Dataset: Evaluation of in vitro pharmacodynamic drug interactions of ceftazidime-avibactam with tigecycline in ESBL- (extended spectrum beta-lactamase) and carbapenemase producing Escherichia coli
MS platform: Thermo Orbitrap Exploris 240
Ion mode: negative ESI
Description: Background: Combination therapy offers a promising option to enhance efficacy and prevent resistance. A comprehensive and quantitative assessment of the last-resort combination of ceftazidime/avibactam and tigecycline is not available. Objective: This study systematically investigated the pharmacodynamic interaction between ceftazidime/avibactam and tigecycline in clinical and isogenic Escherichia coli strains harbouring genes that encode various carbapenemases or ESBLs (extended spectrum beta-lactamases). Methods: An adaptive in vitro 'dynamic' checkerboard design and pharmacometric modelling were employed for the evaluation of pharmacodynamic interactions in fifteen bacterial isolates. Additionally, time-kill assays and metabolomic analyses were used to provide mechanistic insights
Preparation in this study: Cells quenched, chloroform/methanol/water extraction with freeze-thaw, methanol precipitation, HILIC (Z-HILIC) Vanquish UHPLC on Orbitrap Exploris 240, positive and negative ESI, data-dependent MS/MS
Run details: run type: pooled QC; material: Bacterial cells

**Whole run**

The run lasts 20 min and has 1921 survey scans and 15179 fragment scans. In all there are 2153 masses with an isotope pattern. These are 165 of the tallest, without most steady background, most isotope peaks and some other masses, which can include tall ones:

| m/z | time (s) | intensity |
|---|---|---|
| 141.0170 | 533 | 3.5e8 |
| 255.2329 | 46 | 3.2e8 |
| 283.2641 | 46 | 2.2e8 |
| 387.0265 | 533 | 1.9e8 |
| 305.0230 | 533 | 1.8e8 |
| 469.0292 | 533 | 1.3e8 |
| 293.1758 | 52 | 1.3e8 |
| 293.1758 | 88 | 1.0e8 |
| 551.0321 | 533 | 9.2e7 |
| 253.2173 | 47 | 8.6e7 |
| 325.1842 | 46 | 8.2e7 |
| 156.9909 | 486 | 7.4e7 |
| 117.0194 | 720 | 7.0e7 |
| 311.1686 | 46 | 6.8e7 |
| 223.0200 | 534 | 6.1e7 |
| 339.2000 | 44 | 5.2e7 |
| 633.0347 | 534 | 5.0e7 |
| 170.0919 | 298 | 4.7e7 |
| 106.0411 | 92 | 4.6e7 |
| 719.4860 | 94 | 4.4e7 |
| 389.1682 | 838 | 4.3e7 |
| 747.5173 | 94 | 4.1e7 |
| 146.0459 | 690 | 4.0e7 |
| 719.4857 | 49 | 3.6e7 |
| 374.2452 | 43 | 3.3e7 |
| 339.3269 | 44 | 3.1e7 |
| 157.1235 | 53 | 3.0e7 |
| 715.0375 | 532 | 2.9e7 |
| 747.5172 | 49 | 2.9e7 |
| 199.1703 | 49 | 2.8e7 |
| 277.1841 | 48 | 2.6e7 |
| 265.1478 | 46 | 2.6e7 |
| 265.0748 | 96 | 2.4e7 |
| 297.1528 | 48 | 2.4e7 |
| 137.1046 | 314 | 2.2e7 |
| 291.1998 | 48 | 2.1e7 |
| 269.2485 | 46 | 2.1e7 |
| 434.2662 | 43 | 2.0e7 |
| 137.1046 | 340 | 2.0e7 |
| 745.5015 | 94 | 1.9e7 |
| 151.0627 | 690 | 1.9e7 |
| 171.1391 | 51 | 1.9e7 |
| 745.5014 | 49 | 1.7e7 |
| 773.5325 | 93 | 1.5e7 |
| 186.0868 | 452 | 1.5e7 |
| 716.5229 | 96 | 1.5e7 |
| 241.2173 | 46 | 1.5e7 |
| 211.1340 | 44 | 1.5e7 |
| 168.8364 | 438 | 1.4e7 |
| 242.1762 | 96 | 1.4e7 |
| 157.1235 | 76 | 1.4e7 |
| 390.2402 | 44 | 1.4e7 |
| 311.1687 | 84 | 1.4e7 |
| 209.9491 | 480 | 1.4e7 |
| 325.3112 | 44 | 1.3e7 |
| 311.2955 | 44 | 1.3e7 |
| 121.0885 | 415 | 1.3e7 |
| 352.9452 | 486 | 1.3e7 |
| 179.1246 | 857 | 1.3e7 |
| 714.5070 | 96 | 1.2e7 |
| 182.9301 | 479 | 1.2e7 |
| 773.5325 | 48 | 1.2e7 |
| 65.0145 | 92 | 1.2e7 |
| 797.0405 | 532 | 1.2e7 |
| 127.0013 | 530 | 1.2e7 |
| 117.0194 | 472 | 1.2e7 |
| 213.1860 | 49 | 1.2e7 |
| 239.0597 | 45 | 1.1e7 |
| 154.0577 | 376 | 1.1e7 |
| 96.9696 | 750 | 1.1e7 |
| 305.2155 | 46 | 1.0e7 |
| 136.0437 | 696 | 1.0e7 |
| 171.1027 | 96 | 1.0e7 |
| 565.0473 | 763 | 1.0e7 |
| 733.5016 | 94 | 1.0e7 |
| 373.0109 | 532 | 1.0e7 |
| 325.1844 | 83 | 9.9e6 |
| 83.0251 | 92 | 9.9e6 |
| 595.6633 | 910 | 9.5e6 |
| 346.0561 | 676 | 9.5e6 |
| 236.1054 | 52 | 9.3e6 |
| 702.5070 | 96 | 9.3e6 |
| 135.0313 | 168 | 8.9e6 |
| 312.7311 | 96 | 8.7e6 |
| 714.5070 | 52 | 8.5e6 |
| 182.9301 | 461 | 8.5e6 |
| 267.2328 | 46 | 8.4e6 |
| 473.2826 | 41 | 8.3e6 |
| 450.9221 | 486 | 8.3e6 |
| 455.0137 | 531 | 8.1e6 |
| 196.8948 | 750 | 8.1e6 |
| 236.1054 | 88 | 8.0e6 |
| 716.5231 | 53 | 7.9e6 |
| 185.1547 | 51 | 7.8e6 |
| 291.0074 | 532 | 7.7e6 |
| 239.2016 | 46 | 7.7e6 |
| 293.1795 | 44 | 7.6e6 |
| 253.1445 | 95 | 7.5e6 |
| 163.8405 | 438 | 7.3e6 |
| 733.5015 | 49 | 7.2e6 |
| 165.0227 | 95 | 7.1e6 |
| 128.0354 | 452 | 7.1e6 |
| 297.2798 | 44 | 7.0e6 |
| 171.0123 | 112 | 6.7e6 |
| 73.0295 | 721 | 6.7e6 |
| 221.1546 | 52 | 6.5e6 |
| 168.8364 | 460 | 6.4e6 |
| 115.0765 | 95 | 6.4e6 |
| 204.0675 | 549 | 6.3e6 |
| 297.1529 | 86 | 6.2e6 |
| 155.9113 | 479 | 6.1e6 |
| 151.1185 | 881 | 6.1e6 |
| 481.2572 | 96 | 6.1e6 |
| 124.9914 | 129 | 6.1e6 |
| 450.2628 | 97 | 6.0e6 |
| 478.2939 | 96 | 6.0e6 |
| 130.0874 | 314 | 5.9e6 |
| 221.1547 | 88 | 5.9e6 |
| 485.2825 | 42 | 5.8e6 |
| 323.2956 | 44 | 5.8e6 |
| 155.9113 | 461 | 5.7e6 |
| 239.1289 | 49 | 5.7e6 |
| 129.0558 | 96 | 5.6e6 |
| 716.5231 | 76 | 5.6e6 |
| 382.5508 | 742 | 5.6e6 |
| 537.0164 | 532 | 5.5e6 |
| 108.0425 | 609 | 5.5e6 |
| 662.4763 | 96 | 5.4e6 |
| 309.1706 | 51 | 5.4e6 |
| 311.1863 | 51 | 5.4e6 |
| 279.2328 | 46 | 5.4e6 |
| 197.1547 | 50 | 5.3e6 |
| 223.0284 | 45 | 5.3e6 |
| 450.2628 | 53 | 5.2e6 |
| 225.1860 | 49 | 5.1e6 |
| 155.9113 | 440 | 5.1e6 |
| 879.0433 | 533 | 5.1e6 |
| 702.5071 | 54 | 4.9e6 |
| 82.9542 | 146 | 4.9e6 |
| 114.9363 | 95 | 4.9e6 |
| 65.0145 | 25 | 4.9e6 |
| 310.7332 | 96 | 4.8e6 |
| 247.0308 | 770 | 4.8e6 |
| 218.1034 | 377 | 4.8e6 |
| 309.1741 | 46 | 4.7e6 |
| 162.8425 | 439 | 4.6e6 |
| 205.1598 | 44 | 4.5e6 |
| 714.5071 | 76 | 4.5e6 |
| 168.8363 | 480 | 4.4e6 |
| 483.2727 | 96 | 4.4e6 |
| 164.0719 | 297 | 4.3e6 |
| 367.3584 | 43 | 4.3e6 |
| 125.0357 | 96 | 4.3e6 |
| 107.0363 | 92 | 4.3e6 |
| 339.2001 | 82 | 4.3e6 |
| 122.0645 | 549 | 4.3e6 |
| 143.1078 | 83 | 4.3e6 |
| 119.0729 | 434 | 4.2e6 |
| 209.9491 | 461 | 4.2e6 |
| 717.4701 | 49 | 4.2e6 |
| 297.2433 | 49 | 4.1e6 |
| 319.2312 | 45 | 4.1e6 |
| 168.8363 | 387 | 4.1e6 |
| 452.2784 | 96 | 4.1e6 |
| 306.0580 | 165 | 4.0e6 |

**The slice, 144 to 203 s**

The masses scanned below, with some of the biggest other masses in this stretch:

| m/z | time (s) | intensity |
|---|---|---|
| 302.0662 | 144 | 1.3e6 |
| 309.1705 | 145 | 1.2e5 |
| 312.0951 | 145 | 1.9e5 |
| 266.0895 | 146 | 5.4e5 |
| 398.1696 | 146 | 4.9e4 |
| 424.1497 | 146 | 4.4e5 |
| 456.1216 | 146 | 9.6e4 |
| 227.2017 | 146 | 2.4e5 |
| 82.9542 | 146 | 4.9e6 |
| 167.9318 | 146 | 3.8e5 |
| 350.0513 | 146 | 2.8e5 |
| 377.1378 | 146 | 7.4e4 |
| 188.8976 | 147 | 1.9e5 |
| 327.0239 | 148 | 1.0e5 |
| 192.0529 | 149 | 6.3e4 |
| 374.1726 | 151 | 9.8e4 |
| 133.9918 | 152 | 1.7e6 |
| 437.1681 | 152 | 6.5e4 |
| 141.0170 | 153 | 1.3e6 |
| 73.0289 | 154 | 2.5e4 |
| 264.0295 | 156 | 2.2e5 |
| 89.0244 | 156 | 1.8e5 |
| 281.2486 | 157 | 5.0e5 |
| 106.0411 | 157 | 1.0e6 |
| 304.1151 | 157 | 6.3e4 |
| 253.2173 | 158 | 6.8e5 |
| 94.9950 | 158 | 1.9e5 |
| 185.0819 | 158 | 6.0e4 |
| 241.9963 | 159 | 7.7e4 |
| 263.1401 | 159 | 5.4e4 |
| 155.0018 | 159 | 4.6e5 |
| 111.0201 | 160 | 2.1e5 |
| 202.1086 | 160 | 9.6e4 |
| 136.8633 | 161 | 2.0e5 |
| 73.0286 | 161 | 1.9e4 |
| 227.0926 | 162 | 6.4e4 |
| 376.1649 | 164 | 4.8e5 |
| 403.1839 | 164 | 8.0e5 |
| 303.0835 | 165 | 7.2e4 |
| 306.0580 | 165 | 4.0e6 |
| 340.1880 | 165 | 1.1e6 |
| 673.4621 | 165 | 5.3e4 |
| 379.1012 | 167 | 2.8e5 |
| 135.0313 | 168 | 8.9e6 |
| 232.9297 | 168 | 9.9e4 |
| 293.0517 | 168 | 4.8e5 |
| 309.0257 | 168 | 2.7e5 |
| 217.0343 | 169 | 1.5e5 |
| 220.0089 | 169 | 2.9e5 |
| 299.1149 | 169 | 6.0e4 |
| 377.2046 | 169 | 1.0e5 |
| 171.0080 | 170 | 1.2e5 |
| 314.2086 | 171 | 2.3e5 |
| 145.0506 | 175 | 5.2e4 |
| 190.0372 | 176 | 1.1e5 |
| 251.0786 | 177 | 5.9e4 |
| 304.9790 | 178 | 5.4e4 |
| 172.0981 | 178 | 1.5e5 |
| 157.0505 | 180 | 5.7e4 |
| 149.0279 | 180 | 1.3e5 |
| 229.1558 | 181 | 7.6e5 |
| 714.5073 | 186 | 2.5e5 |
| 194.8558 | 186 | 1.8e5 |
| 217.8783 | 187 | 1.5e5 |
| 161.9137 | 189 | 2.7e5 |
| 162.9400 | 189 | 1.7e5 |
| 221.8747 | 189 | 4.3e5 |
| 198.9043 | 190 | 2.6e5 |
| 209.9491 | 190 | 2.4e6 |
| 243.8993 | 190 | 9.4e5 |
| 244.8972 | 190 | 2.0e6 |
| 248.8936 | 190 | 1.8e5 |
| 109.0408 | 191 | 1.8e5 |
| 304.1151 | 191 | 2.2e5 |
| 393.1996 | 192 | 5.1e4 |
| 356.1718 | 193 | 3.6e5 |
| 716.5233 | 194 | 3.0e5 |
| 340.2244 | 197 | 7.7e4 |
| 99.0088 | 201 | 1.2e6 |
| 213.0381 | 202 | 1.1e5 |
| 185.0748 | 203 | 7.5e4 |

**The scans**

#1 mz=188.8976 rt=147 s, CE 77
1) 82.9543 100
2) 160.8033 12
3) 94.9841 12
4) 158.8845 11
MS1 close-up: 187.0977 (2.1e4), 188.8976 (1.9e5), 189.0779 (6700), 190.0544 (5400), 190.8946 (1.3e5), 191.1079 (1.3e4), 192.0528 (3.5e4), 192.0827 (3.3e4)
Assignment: Likely inorganic or metal-containing ion. Estimated probability 0.65.

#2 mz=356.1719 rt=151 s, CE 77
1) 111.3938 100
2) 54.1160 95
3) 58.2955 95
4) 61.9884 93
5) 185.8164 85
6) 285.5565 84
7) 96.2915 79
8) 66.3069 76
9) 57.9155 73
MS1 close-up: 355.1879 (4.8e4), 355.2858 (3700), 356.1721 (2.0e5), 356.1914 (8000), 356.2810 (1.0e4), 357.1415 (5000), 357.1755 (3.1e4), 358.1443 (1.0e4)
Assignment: Tentative composition C17H26NO7-. This scan alone may not settle the call. Some main peaks are unassigned, so the spectrum may be mixed.

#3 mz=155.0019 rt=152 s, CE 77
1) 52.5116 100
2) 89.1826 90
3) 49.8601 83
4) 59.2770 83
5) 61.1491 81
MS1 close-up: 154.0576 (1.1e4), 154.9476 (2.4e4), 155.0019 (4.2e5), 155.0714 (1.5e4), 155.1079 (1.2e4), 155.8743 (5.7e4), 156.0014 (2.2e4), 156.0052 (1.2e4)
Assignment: Tentative composition C3H7O5S-. This scan alone may not settle the call. Some main peaks are unassigned, so the spectrum may be mixed.

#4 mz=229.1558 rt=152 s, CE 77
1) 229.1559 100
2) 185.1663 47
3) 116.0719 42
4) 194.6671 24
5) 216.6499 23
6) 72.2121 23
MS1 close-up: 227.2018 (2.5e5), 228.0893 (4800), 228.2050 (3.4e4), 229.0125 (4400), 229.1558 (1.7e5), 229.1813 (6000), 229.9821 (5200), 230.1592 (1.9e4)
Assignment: C11H21N2O3-; most likely C11H22N2O3 as [M-H]-. No structure assigned. Estimated probability 1.00. Class: Carboxylic acids and derivatives.
Fragment ions:
229.1559 C11H21N2O3- (precursor)
185.1663 C10H21N2O- loss of CO2
116.0719 C5H10NO2- loss of C6H11NO
Chance of each structure for C11H22N2O3 [M-H]-:
Leucylvaline, CC(C)CC(N)C(=O)NC(C(=O)O)C(C)C, p=27%
H-Ile-Val-OH, CCC(C)C(N)C(=O)NC(C(=O)O)C(C)C, p=12%
other, p=61%

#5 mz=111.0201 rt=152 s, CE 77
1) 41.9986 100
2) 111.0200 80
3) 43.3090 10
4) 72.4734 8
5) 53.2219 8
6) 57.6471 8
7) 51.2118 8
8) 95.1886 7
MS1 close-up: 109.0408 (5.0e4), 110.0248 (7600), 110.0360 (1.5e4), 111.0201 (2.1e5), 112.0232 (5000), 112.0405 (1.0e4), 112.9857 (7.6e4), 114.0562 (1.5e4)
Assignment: Composition C4H3N2O2-; not identified further. This scan alone may not settle the call. Estimated probability 0.98.
Fragment ions:
111.0200 C4H3N2O2- (precursor)
41.9986 CNO- loss of C3H3NO

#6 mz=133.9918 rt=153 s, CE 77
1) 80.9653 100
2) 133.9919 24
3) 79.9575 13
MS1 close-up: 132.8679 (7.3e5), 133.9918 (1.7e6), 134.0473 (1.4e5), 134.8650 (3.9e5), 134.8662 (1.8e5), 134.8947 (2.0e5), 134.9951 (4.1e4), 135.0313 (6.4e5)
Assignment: [M-H]- of C3H5NO3S, probably 2-cyanoethanesulfonic acid, N#CCCS(=O)(=O)O. Estimated probability 0.78. Class: Organic sulfonic acids and derivatives.
Fragment ions:
133.9919 C3H4NO3S- (precursor)
80.9653 HO3S- loss of C3H3N
Chance of each structure for C3H5NO3S [M-H]-:
2-cyanoethanesulfonic acid, N#CCCS(=O)(=O)O, p=78%
other, p=22%

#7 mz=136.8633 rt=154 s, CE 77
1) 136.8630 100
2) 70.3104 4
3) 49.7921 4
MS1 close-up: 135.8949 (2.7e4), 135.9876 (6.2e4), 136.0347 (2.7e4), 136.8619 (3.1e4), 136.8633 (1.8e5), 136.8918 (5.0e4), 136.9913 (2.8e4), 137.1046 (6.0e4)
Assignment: Likely inorganic or metal-containing ion. This scan alone may not settle the call. Estimated probability 0.77. The spectrum may be mixed.

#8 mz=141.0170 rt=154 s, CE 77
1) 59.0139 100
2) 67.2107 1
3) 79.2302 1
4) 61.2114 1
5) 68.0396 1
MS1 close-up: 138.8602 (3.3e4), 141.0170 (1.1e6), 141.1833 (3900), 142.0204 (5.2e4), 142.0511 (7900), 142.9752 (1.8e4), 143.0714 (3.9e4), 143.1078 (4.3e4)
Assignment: Tentative composition C4H6NaO4-. Another ion of the same compound would help confirm this. Estimated probability 0.88.
Fragment ions:
59.0139 C2H3O2- loss of C2H3NaO2

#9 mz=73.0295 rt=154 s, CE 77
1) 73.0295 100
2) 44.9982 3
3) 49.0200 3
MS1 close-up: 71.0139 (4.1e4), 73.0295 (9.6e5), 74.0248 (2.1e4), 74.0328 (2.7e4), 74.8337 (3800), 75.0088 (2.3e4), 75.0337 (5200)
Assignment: Composition C3H5O2-; not identified further. This scan alone may not settle the call. Estimated probability 0.98.
Fragment ions:
73.0295 C3H5O2- (precursor)
44.9982 CHO2- loss of C2H4
Chance of each structure for C3H6O2 [M-H]-:
propionate, CCC(=O)O, p=9%
Hydroxyacetone, CC(=O)CO, p=4%
Methyl acetate, COC(C)=O, p=3%
other, p=84%

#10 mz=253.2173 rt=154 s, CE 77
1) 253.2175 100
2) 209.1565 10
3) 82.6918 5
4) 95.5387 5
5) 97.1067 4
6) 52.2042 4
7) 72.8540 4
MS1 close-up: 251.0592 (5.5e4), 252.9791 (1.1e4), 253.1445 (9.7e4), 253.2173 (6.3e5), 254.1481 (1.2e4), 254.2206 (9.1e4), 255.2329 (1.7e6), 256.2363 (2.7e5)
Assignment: Composition C16H29O2-; not identified further. This scan alone may not settle the call.

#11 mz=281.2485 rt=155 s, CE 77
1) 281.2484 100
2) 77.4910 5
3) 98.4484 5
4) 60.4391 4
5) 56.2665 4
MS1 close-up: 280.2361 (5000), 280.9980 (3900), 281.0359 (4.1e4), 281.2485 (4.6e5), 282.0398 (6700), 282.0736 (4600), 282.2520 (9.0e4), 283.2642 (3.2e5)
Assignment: Composition C18H33O2-; not identified further. This scan alone may not settle the call.

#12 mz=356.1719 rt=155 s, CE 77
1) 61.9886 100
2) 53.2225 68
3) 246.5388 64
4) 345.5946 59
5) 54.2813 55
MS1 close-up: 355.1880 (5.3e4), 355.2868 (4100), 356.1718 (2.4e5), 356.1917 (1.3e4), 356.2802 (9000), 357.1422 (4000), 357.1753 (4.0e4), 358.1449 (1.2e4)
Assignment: Tentative composition C17H26NO7-. This scan alone may not settle the call. Some main peaks are unassigned, so the spectrum may be mixed.

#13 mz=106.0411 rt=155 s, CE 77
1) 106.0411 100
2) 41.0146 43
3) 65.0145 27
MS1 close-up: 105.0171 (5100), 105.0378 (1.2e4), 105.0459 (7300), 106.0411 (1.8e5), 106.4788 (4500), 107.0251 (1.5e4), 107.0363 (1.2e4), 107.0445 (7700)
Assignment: C5H4N3-; most likely C5H5N3 as [M-H]-. No structure assigned. Estimated probability 0.89.
Fragment ions:
106.0411 C5H4N3- (precursor)
65.0145 C3HN2- loss of C2H3N
Chance of each structure for C5H5N3 [M-H]-:
5-ethynyl-1H-imidazol-2-amine, C#Cc1cnc(N)[nH]1, p=11%
CC(CC#N)=NC#N (in silico), p=4%
other, p=85%

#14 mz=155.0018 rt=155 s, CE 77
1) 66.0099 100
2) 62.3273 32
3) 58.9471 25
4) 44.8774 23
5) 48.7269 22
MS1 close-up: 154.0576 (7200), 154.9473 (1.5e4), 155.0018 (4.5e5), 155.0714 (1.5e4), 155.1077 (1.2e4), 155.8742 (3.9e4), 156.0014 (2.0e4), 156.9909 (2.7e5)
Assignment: Tentative composition C3H7O5S-. This scan alone may not settle the call. Some main peaks are unassigned, so the spectrum may be mixed.

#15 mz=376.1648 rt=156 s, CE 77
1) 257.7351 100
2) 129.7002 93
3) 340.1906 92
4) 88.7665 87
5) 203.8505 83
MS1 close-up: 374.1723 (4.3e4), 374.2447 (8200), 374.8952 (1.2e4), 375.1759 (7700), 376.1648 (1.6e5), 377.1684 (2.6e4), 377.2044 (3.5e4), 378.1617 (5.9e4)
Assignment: Composition C16H27ClN3O5-; not identified further. Another ion of the same compound would help confirm this. Some main peaks are unassigned, so the spectrum may be mixed.

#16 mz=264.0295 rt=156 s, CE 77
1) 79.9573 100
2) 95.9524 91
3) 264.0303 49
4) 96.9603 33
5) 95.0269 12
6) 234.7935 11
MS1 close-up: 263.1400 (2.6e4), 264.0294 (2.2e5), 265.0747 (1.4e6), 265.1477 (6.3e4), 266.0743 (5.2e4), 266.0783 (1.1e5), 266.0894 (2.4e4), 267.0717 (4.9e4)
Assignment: [M-H]- of C7H11N3O6S, probably Avibactam, NC(=O)C1CCC2CN1C(=O)N2OS(=O)(=O)O. Estimated probability 0.80. Class: Carboxylic acids and derivatives.
Fragment ions:
264.0303 C7H10N3O6S- (precursor)
96.9603 HO4S- hydrogen sulfate
Chance of each structure for C7H11N3O6S [M-H]-:
Avibactam, NC(=O)C1CCC2CN1C(=O)N2OS(=O)(=O)O, p=80%
other, p=20%

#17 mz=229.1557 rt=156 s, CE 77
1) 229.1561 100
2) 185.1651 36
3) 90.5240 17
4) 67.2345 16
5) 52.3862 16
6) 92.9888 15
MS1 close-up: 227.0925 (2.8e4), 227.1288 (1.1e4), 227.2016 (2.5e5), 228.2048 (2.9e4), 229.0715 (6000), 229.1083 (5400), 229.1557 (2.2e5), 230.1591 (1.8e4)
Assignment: Composition C11H21N2O3-; not identified further. This scan alone may not settle the call.

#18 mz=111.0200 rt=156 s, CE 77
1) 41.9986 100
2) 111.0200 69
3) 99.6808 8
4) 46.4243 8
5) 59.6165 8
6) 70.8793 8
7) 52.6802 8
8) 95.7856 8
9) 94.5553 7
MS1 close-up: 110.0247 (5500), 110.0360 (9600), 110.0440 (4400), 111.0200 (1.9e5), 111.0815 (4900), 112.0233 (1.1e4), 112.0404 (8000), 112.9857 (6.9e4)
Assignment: Composition C4H3N2O2-; not identified further. This scan alone may not settle the call. Estimated probability 0.98.
Fragment ions:
111.0200 C4H3N2O2- (precursor)
41.9986 CNO- loss of C3H3NO

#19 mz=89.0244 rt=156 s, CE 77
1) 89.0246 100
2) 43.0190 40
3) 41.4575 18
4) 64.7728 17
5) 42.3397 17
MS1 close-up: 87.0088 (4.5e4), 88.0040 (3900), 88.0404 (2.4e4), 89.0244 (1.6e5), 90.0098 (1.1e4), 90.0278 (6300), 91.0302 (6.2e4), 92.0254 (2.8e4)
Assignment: Composition C3H5O3-; not identified further. This scan alone may not settle the call.

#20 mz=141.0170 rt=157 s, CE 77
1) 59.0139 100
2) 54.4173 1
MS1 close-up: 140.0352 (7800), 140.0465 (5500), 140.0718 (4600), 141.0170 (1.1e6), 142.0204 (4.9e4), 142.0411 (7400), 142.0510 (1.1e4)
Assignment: Composition C4H6NaO4-; not identified further. Another ion of the same compound would help confirm this. Estimated probability 0.93.
Fragment ions:
59.0139 C2H3O2- loss of C2H3NaO2

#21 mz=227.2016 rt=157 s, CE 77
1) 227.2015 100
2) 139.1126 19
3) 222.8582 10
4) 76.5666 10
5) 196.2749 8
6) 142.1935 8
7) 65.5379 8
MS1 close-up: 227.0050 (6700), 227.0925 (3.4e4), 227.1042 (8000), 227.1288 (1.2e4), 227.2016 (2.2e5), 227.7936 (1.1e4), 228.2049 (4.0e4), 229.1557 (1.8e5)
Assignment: Composition C14H27O2-; not identified further. This scan alone may not settle the call.

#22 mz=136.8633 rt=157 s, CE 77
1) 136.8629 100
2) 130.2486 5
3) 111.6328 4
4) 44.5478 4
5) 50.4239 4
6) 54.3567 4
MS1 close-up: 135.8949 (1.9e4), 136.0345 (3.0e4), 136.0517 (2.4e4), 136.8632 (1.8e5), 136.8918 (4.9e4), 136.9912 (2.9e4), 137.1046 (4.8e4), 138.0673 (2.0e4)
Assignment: Likely inorganic or metal-containing ion. This scan alone may not settle the call. Estimated probability 0.78.

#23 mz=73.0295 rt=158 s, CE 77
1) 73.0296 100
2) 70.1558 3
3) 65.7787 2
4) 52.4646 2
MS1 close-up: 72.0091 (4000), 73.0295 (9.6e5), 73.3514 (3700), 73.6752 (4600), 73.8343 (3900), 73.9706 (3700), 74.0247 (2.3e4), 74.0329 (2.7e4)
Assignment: Composition C3H5O2-; not identified further. This scan alone may not settle the call.

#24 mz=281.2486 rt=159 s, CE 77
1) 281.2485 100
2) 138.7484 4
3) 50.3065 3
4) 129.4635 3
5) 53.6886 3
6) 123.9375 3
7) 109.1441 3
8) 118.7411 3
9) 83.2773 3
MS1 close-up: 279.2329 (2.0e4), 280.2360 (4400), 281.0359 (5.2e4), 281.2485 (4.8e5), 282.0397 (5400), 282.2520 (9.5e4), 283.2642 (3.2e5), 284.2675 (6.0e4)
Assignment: Composition C18H33O2-; not identified further. This scan alone may not settle the call.

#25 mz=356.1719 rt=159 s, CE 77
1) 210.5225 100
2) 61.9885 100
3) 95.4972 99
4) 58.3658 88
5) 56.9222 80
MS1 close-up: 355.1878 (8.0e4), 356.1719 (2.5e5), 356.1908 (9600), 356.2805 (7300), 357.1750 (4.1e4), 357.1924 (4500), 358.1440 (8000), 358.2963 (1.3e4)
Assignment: Tentative composition C17H26NO7-. This scan alone may not settle the call. Some main peaks are unassigned, so the spectrum may be mixed.

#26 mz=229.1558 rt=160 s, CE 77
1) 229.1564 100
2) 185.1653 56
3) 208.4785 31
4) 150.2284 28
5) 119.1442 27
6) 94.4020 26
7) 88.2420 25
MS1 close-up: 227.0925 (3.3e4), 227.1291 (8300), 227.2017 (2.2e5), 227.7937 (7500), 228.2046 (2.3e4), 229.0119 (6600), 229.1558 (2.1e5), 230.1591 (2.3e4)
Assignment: Composition C11H21N2O3-; not identified further. This scan alone may not settle the call.

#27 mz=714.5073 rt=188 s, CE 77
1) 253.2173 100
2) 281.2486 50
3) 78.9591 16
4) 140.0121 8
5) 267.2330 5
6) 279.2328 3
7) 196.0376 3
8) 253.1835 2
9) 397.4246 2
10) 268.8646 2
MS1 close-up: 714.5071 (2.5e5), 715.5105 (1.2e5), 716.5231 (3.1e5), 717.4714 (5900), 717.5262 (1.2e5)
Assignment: phosphatidylethanolamine; PE 16:1_18:1; C39H74NO8P; [M-H]-.
Fragment ions:
281.2486 C18H33O2-
267.2330 C17H31O2-
253.2173 C16H29O2-
140.0121 C2H7NO4P-
78.9591 O3P-

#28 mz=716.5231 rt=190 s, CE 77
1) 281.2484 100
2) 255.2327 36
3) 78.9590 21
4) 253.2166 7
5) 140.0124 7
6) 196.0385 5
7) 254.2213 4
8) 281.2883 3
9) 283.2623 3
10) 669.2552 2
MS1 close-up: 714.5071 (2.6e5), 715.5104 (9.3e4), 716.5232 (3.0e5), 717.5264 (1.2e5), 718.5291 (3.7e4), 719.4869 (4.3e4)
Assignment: phosphatidylethanolamine; PE 16:0_18:1; C39H76NO8P; [M-H]-.
Fragment ions:
281.2484 C18H33O2-
255.2327 C16H31O2-
253.2166 C16H29O2-
196.0385 C5H11NO5P-
140.0124 C2H7NO4P-
78.9590 O3P-

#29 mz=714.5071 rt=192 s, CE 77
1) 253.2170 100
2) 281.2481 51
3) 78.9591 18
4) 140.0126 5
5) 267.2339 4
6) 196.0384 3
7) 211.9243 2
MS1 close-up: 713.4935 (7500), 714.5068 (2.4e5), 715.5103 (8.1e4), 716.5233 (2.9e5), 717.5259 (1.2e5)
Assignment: phosphatidylethanolamine; PE 16:1_18:1; C39H74NO8P; [M-H]-. Double-bond positions are not determined.
Fragment ions:
281.2481 C18H33O2-
267.2339 C17H31O2-
253.2170 C16H29O2-
140.0126 C2H7NO4P-
78.9591 O3P-

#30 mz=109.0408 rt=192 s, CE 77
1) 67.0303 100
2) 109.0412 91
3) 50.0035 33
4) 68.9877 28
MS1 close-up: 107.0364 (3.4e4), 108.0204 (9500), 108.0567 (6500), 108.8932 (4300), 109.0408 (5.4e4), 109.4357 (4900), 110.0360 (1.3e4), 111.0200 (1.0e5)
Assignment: C5H5N2O-; most likely C5H6N2O as [M-H]-. No structure assigned. Estimated probability 0.98.
Fragment ions:
109.0412 C5H5N2O- (precursor)
67.0303 C3H3N2- loss of C2H2O
50.0035 C3N- loss of C2H5NO
Chance of each structure for C5H6N2O [M-H]-:
1-Acetylimidazole, CC(=O)n1ccnc1, p=34%
N-[(Z)-2-cyanoethenyl]acetamide, CC(=O)NC=CC#N, p=4%
1-(1H-imidazol-5-yl)ethenol, C=C(O)c1cnc[nH]1, p=4%
other, p=58%

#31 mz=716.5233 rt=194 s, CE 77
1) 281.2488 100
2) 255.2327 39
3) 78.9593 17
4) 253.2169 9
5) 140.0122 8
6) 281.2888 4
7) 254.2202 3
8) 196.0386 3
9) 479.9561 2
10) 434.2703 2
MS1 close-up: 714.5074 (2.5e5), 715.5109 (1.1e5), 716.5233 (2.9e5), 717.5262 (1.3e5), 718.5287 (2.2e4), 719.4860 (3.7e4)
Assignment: [M-H]- of PE 16:0_18:1, C39H76NO8P (rule-based lipid annotation). Chain lengths come from the fragments; sn-positions and double-bond positions are open.
Fragment ions:
281.2488 C18H33O2-
255.2327 C16H31O2-
253.2169 C16H29O2-
140.0122 C2H7NO4P-
78.9593 O3P-

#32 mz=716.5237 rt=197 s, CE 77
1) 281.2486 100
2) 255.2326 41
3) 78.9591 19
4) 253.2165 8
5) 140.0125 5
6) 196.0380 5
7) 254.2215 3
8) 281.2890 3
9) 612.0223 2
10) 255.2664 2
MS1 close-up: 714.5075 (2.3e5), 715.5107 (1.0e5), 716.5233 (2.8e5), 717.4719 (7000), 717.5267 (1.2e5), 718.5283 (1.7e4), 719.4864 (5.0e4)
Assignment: Fragments are those of a phosphatidylethanolamine. Mass fits PE 16:0_18:1, C39H76NO8P, as [M-H]-. Double-bond positions are not determined.
Fragment ions:
281.2486 C18H33O2-
255.2326 C16H31O2-
253.2165 C16H29O2-
196.0380 C5H11NO5P-
140.0125 C2H7NO4P-
78.9591 O3P-

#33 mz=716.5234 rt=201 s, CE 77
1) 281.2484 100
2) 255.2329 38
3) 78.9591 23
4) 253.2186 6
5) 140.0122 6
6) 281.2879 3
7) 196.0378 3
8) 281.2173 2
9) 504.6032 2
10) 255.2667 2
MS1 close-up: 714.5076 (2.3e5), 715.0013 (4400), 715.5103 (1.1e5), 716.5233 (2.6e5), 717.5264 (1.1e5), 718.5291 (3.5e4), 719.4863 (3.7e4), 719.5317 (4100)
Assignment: The fragments point to phosphatidylethanolamine: PE 16:0_18:1, C39H76NO8P, [M-H]-.
Fragment ions:
281.2484 C18H33O2-
255.2329 C16H31O2-
140.0122 C2H7NO4P-
78.9591 O3P-

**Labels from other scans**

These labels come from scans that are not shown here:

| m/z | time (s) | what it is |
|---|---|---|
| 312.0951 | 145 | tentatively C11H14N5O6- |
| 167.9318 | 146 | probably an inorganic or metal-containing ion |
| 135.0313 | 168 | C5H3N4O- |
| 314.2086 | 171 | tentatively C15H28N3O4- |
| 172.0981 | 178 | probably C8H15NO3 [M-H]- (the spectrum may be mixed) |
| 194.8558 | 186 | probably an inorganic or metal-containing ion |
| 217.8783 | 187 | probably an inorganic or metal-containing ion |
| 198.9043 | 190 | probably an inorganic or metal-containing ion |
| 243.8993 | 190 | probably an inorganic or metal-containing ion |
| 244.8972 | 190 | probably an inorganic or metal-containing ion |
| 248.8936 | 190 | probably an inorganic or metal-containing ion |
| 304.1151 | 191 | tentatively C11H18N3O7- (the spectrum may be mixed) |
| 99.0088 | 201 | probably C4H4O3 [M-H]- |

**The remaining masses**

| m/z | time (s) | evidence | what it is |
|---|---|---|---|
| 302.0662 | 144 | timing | probably [M+Cl]- of the molecule that gives 312.0951 (tentatively C10H13N5O4) |
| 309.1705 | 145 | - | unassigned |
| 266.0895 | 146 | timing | probably [M-H]- of the molecule that gives 312.0951 (tentatively C10H13N5O4) |
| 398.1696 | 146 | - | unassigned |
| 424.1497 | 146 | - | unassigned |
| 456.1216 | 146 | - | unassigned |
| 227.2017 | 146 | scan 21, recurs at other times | probably C14H27O2- (perhaps background, or a peak's tail) |
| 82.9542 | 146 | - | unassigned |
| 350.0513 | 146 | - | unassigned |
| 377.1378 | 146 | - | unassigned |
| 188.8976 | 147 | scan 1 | probably an inorganic or metal-containing ion |
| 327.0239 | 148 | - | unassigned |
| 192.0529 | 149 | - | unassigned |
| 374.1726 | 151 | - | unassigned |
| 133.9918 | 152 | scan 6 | likely 2-cyanoethanesulfonic acid, C3H5NO3S [M-H]- |
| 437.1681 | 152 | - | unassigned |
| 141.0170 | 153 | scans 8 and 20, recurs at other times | tentatively C4H6NaO4- (perhaps background, or a peak's tail) |
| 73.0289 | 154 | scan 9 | probably C3H5O2- |
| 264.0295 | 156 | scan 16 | likely Avibactam, C7H11N3O6S [M-H]- |
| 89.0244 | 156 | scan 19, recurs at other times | probably C3H5O3- (perhaps background, or a peak's tail) |
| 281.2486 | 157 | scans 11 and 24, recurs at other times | probably C18H33O2- (perhaps background, or a peak's tail) |
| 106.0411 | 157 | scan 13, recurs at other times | probably C5H5N3 [M-H]- (perhaps background, or a peak's tail) |
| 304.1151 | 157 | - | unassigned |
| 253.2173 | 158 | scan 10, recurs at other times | probably C16H29O2- (perhaps background, or a peak's tail) |
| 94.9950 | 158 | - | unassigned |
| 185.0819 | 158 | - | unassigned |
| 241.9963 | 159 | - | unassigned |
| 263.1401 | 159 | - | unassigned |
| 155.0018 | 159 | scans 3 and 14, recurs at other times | tentatively C3H7O5S- (the spectrum may be mixed) (perhaps background, or a peak's tail) |
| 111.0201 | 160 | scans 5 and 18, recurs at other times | probably C4H3N2O2- (perhaps background, or a peak's tail) |
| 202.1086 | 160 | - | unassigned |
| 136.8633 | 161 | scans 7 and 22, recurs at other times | probably an inorganic or metal-containing ion (perhaps background, or a peak's tail) |
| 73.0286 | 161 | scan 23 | probably C3H5O2- |
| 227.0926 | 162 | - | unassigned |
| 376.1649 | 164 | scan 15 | probably C16H27ClN3O5- (the spectrum may be mixed), which with 340.1880 and 403.1839 fits [M+Cl]- of C16H27N3O5 |
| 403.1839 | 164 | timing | probably [M+NO3]- of the molecule that gives 376.1649 (C16H27N3O5) |
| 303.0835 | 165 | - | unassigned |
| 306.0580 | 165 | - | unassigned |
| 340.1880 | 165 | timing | probably [M-H]- of the molecule that gives 376.1649 (C16H27N3O5) |
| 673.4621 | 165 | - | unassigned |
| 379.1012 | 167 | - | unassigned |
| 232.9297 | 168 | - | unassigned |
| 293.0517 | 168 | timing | probably [2M+Na-2H]- of the molecule that gives 135.0313 (C5H4N4O) |
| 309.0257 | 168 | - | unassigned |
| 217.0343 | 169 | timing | probably [M-H+CH3COONa]- of the molecule that gives 135.0313 (C5H4N4O) |
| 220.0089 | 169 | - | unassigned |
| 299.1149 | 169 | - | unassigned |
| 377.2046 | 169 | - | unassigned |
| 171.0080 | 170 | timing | probably [M+Cl]- of the molecule that gives 135.0313 (C5H4N4O) |
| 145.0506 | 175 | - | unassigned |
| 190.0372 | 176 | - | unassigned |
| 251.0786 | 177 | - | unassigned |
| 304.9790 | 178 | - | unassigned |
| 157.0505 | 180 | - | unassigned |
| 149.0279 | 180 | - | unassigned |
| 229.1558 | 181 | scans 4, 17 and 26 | probably C11H22N2O3 [M-H]- |
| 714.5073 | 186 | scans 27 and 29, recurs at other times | PE 16:1_18:1, C39H74NO8P [M-H]- (perhaps background, or a peak's tail) |
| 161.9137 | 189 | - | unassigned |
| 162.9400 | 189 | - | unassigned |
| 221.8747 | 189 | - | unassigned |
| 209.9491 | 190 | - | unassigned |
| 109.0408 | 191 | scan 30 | probably C5H6N2O [M-H]- |
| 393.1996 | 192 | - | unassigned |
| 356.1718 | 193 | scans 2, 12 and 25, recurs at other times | tentatively C17H26NO7- (the spectrum may be mixed) (perhaps background, or a peak's tail) |
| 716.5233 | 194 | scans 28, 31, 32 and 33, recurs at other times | PE 16:0_18:1, C39H76NO8P [M-H]- (perhaps background, or a peak's tail) |
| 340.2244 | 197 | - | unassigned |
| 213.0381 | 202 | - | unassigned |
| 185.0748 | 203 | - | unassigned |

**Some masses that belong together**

- At 145 s, 3 masses probably come from one molecule, C10H13N5O4: 312.0951 [M+HCOO]-, 266.0895 [M-H]- and 302.0662 [M+Cl]-.
- At 164 s, 3 masses probably come from one molecule, C16H27N3O5: 376.1649 [M+Cl]-, 340.1880 [M-H]- and 403.1839 [M+NO3]-.
- At 168 s, 4 masses probably come from one molecule, C5H4N4O: 135.0313 [M-H]-, 171.0080 [M+Cl]-, 217.0343 [M-H+CH3COONa]- and 293.0517 [2M+Na-2H]-.